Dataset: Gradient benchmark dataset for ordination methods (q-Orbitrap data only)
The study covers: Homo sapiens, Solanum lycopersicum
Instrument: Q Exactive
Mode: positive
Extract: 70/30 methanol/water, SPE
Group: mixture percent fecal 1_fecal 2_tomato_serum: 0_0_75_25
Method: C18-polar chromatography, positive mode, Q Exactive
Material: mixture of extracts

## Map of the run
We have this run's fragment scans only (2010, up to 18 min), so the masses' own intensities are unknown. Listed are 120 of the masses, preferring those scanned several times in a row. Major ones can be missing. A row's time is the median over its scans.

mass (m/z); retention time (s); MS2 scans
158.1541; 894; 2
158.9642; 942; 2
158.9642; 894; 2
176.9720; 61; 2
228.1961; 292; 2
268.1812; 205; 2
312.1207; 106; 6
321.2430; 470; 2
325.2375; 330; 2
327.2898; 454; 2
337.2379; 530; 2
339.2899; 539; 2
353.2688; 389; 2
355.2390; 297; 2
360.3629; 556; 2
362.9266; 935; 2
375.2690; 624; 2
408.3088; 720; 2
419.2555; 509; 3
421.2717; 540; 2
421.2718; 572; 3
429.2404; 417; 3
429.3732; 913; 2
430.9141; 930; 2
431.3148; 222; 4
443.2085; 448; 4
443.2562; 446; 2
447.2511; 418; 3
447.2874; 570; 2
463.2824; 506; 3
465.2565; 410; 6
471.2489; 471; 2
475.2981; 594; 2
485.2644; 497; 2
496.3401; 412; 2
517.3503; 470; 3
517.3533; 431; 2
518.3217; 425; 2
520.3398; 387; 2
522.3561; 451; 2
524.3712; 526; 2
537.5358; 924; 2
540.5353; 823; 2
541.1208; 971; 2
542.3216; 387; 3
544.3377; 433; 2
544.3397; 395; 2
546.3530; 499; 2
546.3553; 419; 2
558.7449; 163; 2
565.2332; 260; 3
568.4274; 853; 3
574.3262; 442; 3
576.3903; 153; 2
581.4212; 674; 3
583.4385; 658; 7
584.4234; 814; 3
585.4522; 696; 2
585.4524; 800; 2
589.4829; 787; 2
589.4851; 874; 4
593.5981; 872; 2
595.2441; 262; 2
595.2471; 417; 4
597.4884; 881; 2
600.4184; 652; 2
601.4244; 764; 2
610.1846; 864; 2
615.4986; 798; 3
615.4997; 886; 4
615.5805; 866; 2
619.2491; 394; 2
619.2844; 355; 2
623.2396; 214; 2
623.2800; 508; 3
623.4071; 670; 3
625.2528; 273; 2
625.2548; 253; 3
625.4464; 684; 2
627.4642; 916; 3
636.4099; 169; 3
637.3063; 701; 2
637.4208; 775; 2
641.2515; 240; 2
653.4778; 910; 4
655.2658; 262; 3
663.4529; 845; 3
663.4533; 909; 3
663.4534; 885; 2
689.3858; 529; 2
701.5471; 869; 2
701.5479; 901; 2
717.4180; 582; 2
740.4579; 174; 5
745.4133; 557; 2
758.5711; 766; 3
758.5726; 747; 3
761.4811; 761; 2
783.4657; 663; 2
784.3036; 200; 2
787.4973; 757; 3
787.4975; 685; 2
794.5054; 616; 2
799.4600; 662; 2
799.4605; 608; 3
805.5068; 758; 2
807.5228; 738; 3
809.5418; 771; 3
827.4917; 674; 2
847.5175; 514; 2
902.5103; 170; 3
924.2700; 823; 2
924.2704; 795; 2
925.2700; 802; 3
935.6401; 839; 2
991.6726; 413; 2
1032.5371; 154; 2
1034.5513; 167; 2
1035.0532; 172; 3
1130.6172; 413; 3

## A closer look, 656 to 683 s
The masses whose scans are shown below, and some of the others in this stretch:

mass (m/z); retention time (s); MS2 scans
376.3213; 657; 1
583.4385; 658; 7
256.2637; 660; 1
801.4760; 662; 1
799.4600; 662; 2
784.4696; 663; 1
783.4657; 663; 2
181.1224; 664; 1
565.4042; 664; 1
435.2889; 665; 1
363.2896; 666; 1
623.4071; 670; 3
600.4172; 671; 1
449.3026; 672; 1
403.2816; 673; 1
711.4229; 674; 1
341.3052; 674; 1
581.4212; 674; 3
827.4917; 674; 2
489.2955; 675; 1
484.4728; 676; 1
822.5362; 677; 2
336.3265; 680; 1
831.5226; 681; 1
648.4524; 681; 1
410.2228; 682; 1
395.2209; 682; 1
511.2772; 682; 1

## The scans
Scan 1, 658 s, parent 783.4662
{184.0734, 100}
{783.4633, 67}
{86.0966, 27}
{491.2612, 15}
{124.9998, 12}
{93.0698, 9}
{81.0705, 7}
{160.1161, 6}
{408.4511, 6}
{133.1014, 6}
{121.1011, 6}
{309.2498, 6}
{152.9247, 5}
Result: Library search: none. Formula: undetermined. By mass alone: 133.1014 C10H13+, 93.0698 C7H9+, 86.0966 C5H12N+.

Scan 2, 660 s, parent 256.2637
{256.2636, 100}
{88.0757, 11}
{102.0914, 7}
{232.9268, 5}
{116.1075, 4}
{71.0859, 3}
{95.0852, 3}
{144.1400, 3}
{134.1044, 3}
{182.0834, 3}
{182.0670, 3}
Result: C16H34NO+; most likely C16H33NO as [M+H]+. No structure assigned. (p = 0.99).
Possible structures for C16H33NO [M+H]+ (probability): 0.20 Palmitamide, CCCCCCCCCCCCCCCC(N)=O; 0.80 none of these
Fragment ions: m/z 256.2636 precursor; m/z 116.1075 C6H14NO+; m/z 102.0914 C5H12NO+; m/z 95.0852 C7H11+; m/z 88.0757 C4H10NO+; m/z 71.0859 C5H11+

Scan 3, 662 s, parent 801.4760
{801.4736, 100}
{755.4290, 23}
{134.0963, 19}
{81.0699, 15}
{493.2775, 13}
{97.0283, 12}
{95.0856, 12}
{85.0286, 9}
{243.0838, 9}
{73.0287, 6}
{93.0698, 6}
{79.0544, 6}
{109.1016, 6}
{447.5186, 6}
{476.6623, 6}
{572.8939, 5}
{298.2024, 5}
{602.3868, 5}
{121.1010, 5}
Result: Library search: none. Formula: undetermined. By mass alone: 134.0963 C9H12N+, 109.1016 C8H13+, 97.0283 C5H5O2+, 95.0856 C7H11+, 93.0698 C7H9+, 85.0286 C4H5O2+, 81.0699 C6H9+, 79.0544 C6H7+, 73.0287 C3H5O2+.

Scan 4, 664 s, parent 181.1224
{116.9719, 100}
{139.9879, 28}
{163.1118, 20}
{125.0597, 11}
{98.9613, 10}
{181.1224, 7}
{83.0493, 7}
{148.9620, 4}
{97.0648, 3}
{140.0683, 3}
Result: Ion formula probably C11H17O2+. The call may need more than this one scan. Some main peaks are unassigned, so the spectrum may be mixed.

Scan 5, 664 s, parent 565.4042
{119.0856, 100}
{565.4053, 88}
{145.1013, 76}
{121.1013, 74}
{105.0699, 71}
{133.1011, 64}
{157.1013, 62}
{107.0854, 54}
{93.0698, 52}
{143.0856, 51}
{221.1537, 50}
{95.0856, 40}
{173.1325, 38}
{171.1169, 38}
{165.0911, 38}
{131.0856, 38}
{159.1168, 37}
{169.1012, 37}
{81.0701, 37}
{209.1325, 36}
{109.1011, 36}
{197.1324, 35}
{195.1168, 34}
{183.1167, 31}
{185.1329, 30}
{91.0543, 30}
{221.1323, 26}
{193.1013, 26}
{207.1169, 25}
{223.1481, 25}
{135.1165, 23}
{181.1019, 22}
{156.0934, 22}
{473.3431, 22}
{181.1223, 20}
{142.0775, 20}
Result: [M+H]+ of C40H52O2; a weak lead is CC(C#CC1=C(C)CC(O)CC1(C)C)=CC=CC(C)=CC=CC=C(C)C=CC=C(C)C#CC1C(C)=CC(O)CC1(C)C or something close to it. (p = 0.51). Likely class: Prenol lipids.
Possible structures (probability): 0.05 violaxanthin, CC(C=CC=C(C)C=CC12OC1(C)CC(O)CC2(C)C)=CC=CC=C(C)C=CC=C(C)C=CC12OC1(C)CC(O)CC2(C)C as [M+H-2H2O]+; 0.05 CC(C#CC1=C(C)CC(O)CC1(C)C)=CC=CC(C)=CC=CC=C(C)C=CC=C(C)C#CC1C(C)=CC(O)CC1(C)C as [M+H]+; 0.90 none of these
Fragment ions: m/z 565.4053 precursor; m/z 473.3431 C33H45O2+ (loss of C7H8); m/z 223.1481 C17H19+; m/z 221.1537 C14H21O2+; m/z 221.1323 C17H17+; m/z 209.1325 C16H17+; m/z 207.1169 C16H15+; m/z 197.1324 C15H17+; m/z 195.1168 C15H15+; m/z 193.1013 C15H13+; m/z 185.1329 C14H17+; m/z 183.1167 C14H15+; m/z 181.1223 C11H17O2+; m/z 181.1019 C14H13+; m/z 173.1325 C13H17+; m/z 171.1169 C13H15+; m/z 169.1012 C13H13+; m/z 165.0911 C10H13O2+; m/z 159.1168 C12H15+; m/z 157.1013 C12H13+; m/z 156.0934 C12H12+•; m/z 145.1013 C11H13+; m/z 143.0856 C11H11+; m/z 142.0775 C11H10+•; m/z 135.1165 C10H15+; m/z 133.1011 C10H13+; m/z 131.0856 C10H11+; m/z 119.0856 C9H11+; m/z 109.1011 C8H13+; m/z 107.0854 C8H11+; m/z 105.0699 C8H9+; m/z 95.0856 C7H11+; m/z 93.0698 C7H9+; m/z 91.0543 C7H7+; m/z 81.0701 C6H9+

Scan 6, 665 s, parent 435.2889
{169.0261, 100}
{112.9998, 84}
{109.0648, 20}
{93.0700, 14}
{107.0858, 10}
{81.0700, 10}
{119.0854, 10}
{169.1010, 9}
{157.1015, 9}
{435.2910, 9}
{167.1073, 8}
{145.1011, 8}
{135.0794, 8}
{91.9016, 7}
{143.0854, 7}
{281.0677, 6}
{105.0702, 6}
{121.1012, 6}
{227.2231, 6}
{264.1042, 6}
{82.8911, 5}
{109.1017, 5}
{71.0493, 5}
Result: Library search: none. Formula: undetermined. By mass alone: 169.1010 C13H13+, 167.1073 C10H15O2+, 157.1015 C12H13+, 145.1011 C11H13+, 143.0854 C11H11+, 119.0854 C9H11+, 109.1017 C8H13+, 109.0648 C7H9O+, 107.0858 C8H11+, 105.0702 C8H9+, 93.0700 C7H9+, 81.0700 C6H9+.

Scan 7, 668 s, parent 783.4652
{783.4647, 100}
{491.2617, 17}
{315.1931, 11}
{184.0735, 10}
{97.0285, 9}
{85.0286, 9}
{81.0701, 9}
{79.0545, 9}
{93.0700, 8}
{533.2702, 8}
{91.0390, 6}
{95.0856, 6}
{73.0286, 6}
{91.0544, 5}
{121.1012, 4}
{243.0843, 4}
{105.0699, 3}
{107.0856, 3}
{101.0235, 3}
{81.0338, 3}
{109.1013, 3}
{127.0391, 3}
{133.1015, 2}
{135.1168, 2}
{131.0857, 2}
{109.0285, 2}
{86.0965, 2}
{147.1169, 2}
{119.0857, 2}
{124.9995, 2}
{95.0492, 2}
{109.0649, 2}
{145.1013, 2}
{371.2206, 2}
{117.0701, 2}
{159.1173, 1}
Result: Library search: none. Formula: undetermined. By mass alone: 159.1173 C12H15+, 147.1169 C11H15+, 145.1013 C11H13+, 135.1168 C10H15+, 133.1015 C10H13+, 131.0857 C10H11+, 127.0391 C6H7O3+, 119.0857 C9H11+, 117.0701 C9H9+, 109.1013 C8H13+, 109.0649 C7H9O+, 109.0285 C6H5O2+, 107.0856 C8H11+, 105.0699 C8H9+, 101.0235 C4H5O3+, 97.0285 C5H5O2+, 95.0856 C7H11+, 95.0492 C6H7O+, 93.0700 C7H9+, 91.0544 C7H7+, 91.0390 C3H7O3+, 86.0965 C5H12N+, 85.0286 C4H5O2+, 81.0701 C6H9+, 81.0338 C5H5O+, 79.0545 C6H7+, 73.0286 C3H5O2+. Possible markers: 91.0544 (benzyl or tropylium).

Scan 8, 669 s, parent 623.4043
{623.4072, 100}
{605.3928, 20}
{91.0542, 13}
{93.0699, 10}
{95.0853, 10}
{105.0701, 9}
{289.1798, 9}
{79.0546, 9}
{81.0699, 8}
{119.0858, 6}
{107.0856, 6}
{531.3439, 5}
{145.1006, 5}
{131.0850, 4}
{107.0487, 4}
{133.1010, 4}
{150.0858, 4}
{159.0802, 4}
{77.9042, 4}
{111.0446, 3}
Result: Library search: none. Formula: undetermined. Mass differences fit H2O to 605.3928. By mass alone: 133.1010 C10H13+, 119.0858 C9H11+, 111.0446 C6H7O2+, 107.0856 C8H11+, 107.0487 C7H7O+, 105.0701 C8H9+, 95.0853 C7H11+, 93.0699 C7H9+, 91.0542 C7H7+, 81.0699 C6H9+, 79.0546 C6H7+. Possible markers: 91.0542 (benzyl or tropylium).

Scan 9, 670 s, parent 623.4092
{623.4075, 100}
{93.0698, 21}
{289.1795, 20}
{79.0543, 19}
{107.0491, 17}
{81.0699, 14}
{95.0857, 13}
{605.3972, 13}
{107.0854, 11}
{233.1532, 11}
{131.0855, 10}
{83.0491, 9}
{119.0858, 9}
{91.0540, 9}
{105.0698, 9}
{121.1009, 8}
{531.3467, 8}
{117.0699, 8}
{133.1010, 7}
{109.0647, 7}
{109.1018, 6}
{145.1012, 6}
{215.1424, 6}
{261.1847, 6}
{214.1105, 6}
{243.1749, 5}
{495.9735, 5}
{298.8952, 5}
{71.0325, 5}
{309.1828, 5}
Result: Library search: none. Ranked ion formulas (unconfirmed): C42H55O4+, score 0.87. Top candidate: [M+H]+ of C42H54O4. If C42H55O4+: assigned ions: 605.3972 C42H53O3+, 531.3467 C35H47O4+, 289.1795 C18H25O3+, 261.1847 C17H25O2+, 243.1749 C17H23O+, 233.1532 C15H21O2+, 215.1424 C15H19O+, 145.1012 C11H13+, 133.1010 C10H13+, 131.0855 C10H11+, 119.0858 C9H11+, 117.0699 C9H9+, 109.1018 C8H13+, 109.0647 C7H9O+, 107.0854 C8H11+, 107.0491 C7H7O+, 105.0698 C8H9+, 95.0857 C7H11+, 93.0698 C7H9+, 91.0540 C7H7+, 83.0491 C5H7O+, 81.0699 C6H9+, 79.0543 C6H7+. Mass differences fit H2O to 605.3972.

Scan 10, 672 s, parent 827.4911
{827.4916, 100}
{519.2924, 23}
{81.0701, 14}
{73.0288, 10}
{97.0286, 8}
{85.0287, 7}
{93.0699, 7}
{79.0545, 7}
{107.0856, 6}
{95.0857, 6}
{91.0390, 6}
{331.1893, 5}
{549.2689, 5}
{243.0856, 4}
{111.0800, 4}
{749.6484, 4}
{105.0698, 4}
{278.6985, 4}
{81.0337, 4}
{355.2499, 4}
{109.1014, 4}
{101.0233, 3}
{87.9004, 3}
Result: C45H72NaO12+; most likely C45H72O12 as [M+Na]+. No structure assigned. This ion alone may not settle the call. (p = 0.70).
Fragment ions: m/z 827.4916 precursor; m/z 519.2924 C27H44NaO8+; m/z 243.0856 C11H15O6+; m/z 111.0800 C7H11O+; m/z 109.1014 C8H13+; m/z 107.0856 C8H11+; m/z 105.0698 C8H9+; m/z 101.0233 C4H5O3+; m/z 97.0286 C5H5O2+; m/z 95.0857 C7H11+; m/z 93.0699 C7H9+; m/z 91.0390 C3H7O3+; m/z 85.0287 C4H5O2+; m/z 81.0701 C6H9+; m/z 81.0337 C5H5O+; m/z 79.0545 C6H7+; m/z 73.0288 C3H5O2+

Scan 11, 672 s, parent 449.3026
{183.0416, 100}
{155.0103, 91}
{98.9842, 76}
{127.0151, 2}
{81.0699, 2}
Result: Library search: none. Ranked ion formulas (unconfirmed): C23H46O6P+, score 0.77. Top candidate: [M+H]+ of C23H45O6P. If C23H46O6P+: peaks explained: 183.0416 C5H12O5P+, 155.0103 C3H8O5P+, 98.9842 H4O4P+.

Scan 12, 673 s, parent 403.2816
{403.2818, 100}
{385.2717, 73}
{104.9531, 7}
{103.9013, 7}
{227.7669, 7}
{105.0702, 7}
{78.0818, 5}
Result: Ion formula probably C23H40NaO4+. This ion alone may not settle the call. (p = 0.83).
Fragment ions: m/z 403.2818 precursor; m/z 385.2717 C23H38NaO3+ (loss of H2O); m/z 105.0702 C8H9+

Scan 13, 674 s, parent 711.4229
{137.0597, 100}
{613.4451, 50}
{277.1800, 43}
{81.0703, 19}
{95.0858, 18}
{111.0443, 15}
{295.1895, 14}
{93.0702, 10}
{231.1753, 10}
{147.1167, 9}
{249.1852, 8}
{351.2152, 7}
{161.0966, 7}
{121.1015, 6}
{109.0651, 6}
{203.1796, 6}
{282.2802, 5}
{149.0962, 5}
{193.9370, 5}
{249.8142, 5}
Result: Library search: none. Formula: undetermined. Mass differences fit H3PO4 to 613.4451. By mass alone: 149.0962 C10H13O+, 147.1167 C11H15+, 111.0443 C6H7O2+, 109.0651 C7H9O+, 95.0858 C7H11+, 93.0702 C7H9+, 81.0703 C6H9+.

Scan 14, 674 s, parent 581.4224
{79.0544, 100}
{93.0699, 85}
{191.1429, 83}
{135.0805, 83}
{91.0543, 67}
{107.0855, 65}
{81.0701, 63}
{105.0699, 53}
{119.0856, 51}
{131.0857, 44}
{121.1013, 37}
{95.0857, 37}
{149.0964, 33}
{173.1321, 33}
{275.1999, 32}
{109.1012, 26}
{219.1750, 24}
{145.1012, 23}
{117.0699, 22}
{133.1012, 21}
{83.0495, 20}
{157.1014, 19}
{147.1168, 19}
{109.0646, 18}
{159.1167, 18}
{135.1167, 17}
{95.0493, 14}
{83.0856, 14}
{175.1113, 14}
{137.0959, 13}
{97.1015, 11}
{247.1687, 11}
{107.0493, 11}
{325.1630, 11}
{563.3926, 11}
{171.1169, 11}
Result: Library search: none. Ranked ion formulas (unconfirmed): C37H57O5+, score 0.26. By mass alone: 173.1321 C13H17+, 171.1169 C13H15+, 159.1167 C12H15+, 157.1014 C12H13+, 149.0964 C10H13O+, 147.1168 C11H15+, 145.1012 C11H13+, 137.0959 C9H13O+, 135.1167 C10H15+, 135.0805 C9H11O+, 133.1012 C10H13+, 131.0857 C10H11+, 119.0856 C9H11+, 117.0699 C9H9+, 109.1012 C8H13+, 109.0646 C7H9O+, 107.0855 C8H11+, 107.0493 C7H7O+, 105.0699 C8H9+, 97.1015 C7H13+, 95.0857 C7H11+, 95.0493 C6H7O+, 93.0699 C7H9+, 91.0543 C7H7+, 83.0856 C6H11+, 83.0495 C5H7O+, 81.0701 C6H9+, 79.0544 C6H7+. Possible markers: 91.0543 (benzyl or tropylium).

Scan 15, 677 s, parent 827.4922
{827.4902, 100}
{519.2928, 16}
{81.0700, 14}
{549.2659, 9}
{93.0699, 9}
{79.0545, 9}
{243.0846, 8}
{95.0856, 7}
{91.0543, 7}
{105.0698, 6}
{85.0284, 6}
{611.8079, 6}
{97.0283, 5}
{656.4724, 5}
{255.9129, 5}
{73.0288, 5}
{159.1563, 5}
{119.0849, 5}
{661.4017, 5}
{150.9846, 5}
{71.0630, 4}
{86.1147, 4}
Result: C45H72NaO12+; most likely C45H72O12 as [M+Na]+. No structure assigned. This ion alone may not settle the call. (p = 0.70).
Fragment ions: m/z 827.4902 precursor; m/z 549.2659 C27H42NaO10+; m/z 519.2928 C27H44NaO8+; m/z 243.0846 C9H16NaO6+; m/z 119.0849 C9H11+; m/z 105.0698 C8H9+; m/z 97.0283 C5H5O2+; m/z 95.0856 C7H11+; m/z 93.0699 C7H9+; m/z 91.0543 C7H7+; m/z 85.0284 C4H5O2+; m/z 81.0700 C6H9+; m/z 79.0545 C6H7+; m/z 73.0288 C3H5O2+

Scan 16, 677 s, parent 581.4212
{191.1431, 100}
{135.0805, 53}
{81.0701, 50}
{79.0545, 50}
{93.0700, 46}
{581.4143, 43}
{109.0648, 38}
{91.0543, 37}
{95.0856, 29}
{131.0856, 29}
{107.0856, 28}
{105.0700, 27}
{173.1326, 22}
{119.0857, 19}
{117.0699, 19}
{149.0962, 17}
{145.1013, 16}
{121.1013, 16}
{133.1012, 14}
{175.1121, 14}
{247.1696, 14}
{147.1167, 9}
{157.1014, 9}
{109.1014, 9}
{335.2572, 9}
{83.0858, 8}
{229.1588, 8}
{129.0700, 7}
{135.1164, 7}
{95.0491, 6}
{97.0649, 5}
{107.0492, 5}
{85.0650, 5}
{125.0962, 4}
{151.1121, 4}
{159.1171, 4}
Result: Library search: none. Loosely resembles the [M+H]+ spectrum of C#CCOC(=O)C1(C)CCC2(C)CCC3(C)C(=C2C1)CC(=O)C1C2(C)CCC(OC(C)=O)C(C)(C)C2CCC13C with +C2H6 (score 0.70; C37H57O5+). Ranked ion formulas (unconfirmed): C37H57O5+, score 0.81. If C37H57O5+: peaks explained: 335.2572 C21H35O3+, 247.1696 C16H23O2+, 229.1588 C16H21O+, 191.1431 C13H19O+, 175.1121 C12H15O+, 173.1326 C13H17+, 159.1171 C12H15+, 157.1014 C12H13+, 151.1121 C10H15O+, 149.0962 C10H13O+, 147.1167 C11H15+, 145.1013 C11H13+, 135.1164 C10H15+, 135.0805 C9H11O+, 133.1012 C10H13+, 131.0856 C10H11+, 129.0700 C10H9+, 125.0962 C8H13O+, 119.0857 C9H11+, 117.0699 C9H9+, 109.1014 C8H13+, 109.0648 C7H9O+, 107.0856 C8H11+, 107.0492 C7H7O+, 105.0700 C8H9+, 97.0649 C6H9O+, 95.0856 C7H11+, 95.0491 C6H7O+, 93.0700 C7H9+, 91.0543 C7H7+, 85.0650 C5H9O+, 83.0858 C6H11+, 81.0701 C6H9+, 79.0545 C6H7+.

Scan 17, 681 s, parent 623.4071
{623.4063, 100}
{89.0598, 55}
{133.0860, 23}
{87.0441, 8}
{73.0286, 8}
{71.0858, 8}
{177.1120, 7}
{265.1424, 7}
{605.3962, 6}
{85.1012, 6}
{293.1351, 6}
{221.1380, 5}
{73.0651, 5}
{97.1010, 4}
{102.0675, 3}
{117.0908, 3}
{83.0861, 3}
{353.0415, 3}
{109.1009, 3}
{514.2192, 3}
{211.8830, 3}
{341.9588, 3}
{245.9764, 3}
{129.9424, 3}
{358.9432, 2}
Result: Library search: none. Formula: undetermined. Mass differences fit H2O to 605.3962. By mass alone: 133.0860 C6H13O3+, 117.0908 C6H13O2+, 97.1010 C7H13+, 89.0598 C4H9O2+, 87.0441 C4H7O2+, 85.1012 C6H13+, 83.0861 C6H11+, 73.0651 C4H9O+, 73.0286 C3H5O2+, 71.0858 C5H11+. Possible markers: 133.0860 (polyethylene glycol unit), 89.0598 (polyethylene glycol unit).

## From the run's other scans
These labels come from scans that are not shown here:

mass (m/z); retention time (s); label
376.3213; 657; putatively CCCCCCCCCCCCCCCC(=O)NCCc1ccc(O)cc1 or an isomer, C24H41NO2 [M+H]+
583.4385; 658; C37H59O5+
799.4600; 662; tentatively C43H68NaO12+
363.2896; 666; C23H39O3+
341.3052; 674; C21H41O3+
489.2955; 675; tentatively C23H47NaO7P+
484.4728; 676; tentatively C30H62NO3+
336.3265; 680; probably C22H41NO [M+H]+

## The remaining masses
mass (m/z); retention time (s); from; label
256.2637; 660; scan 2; probably C16H33NO [M+H]+
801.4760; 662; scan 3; no label
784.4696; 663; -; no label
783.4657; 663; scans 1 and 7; no label
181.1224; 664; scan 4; tentatively C11H17O2+ (the spectrum may be mixed)
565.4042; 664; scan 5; tentatively CC(C#CC1=C(C)CC(O)CC1(C)C)=CC=CC(C)=CC=CC=C(C)C=CC=C(C)C#CC1C(C)=CC(O)CC1(C)C or an isomer, C40H52O2 [M+H]+
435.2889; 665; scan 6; no label
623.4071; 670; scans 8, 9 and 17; no label
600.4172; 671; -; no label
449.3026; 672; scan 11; no label
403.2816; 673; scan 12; tentatively C23H40NaO4+
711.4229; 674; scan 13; no label
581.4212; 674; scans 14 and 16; no label
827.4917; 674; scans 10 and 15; probably C45H72O12 [M+Na]+
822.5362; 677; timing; probably [M+NH4]+ of the molecule that gives 827.4917 (C45H72O12)
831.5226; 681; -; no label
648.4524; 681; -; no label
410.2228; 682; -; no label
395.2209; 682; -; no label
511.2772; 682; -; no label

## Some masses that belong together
- At 674 s, 2 masses probably come from one molecule, C45H72O12: 827.4917 [M+Na]+ and 822.5362 [M+NH4]+.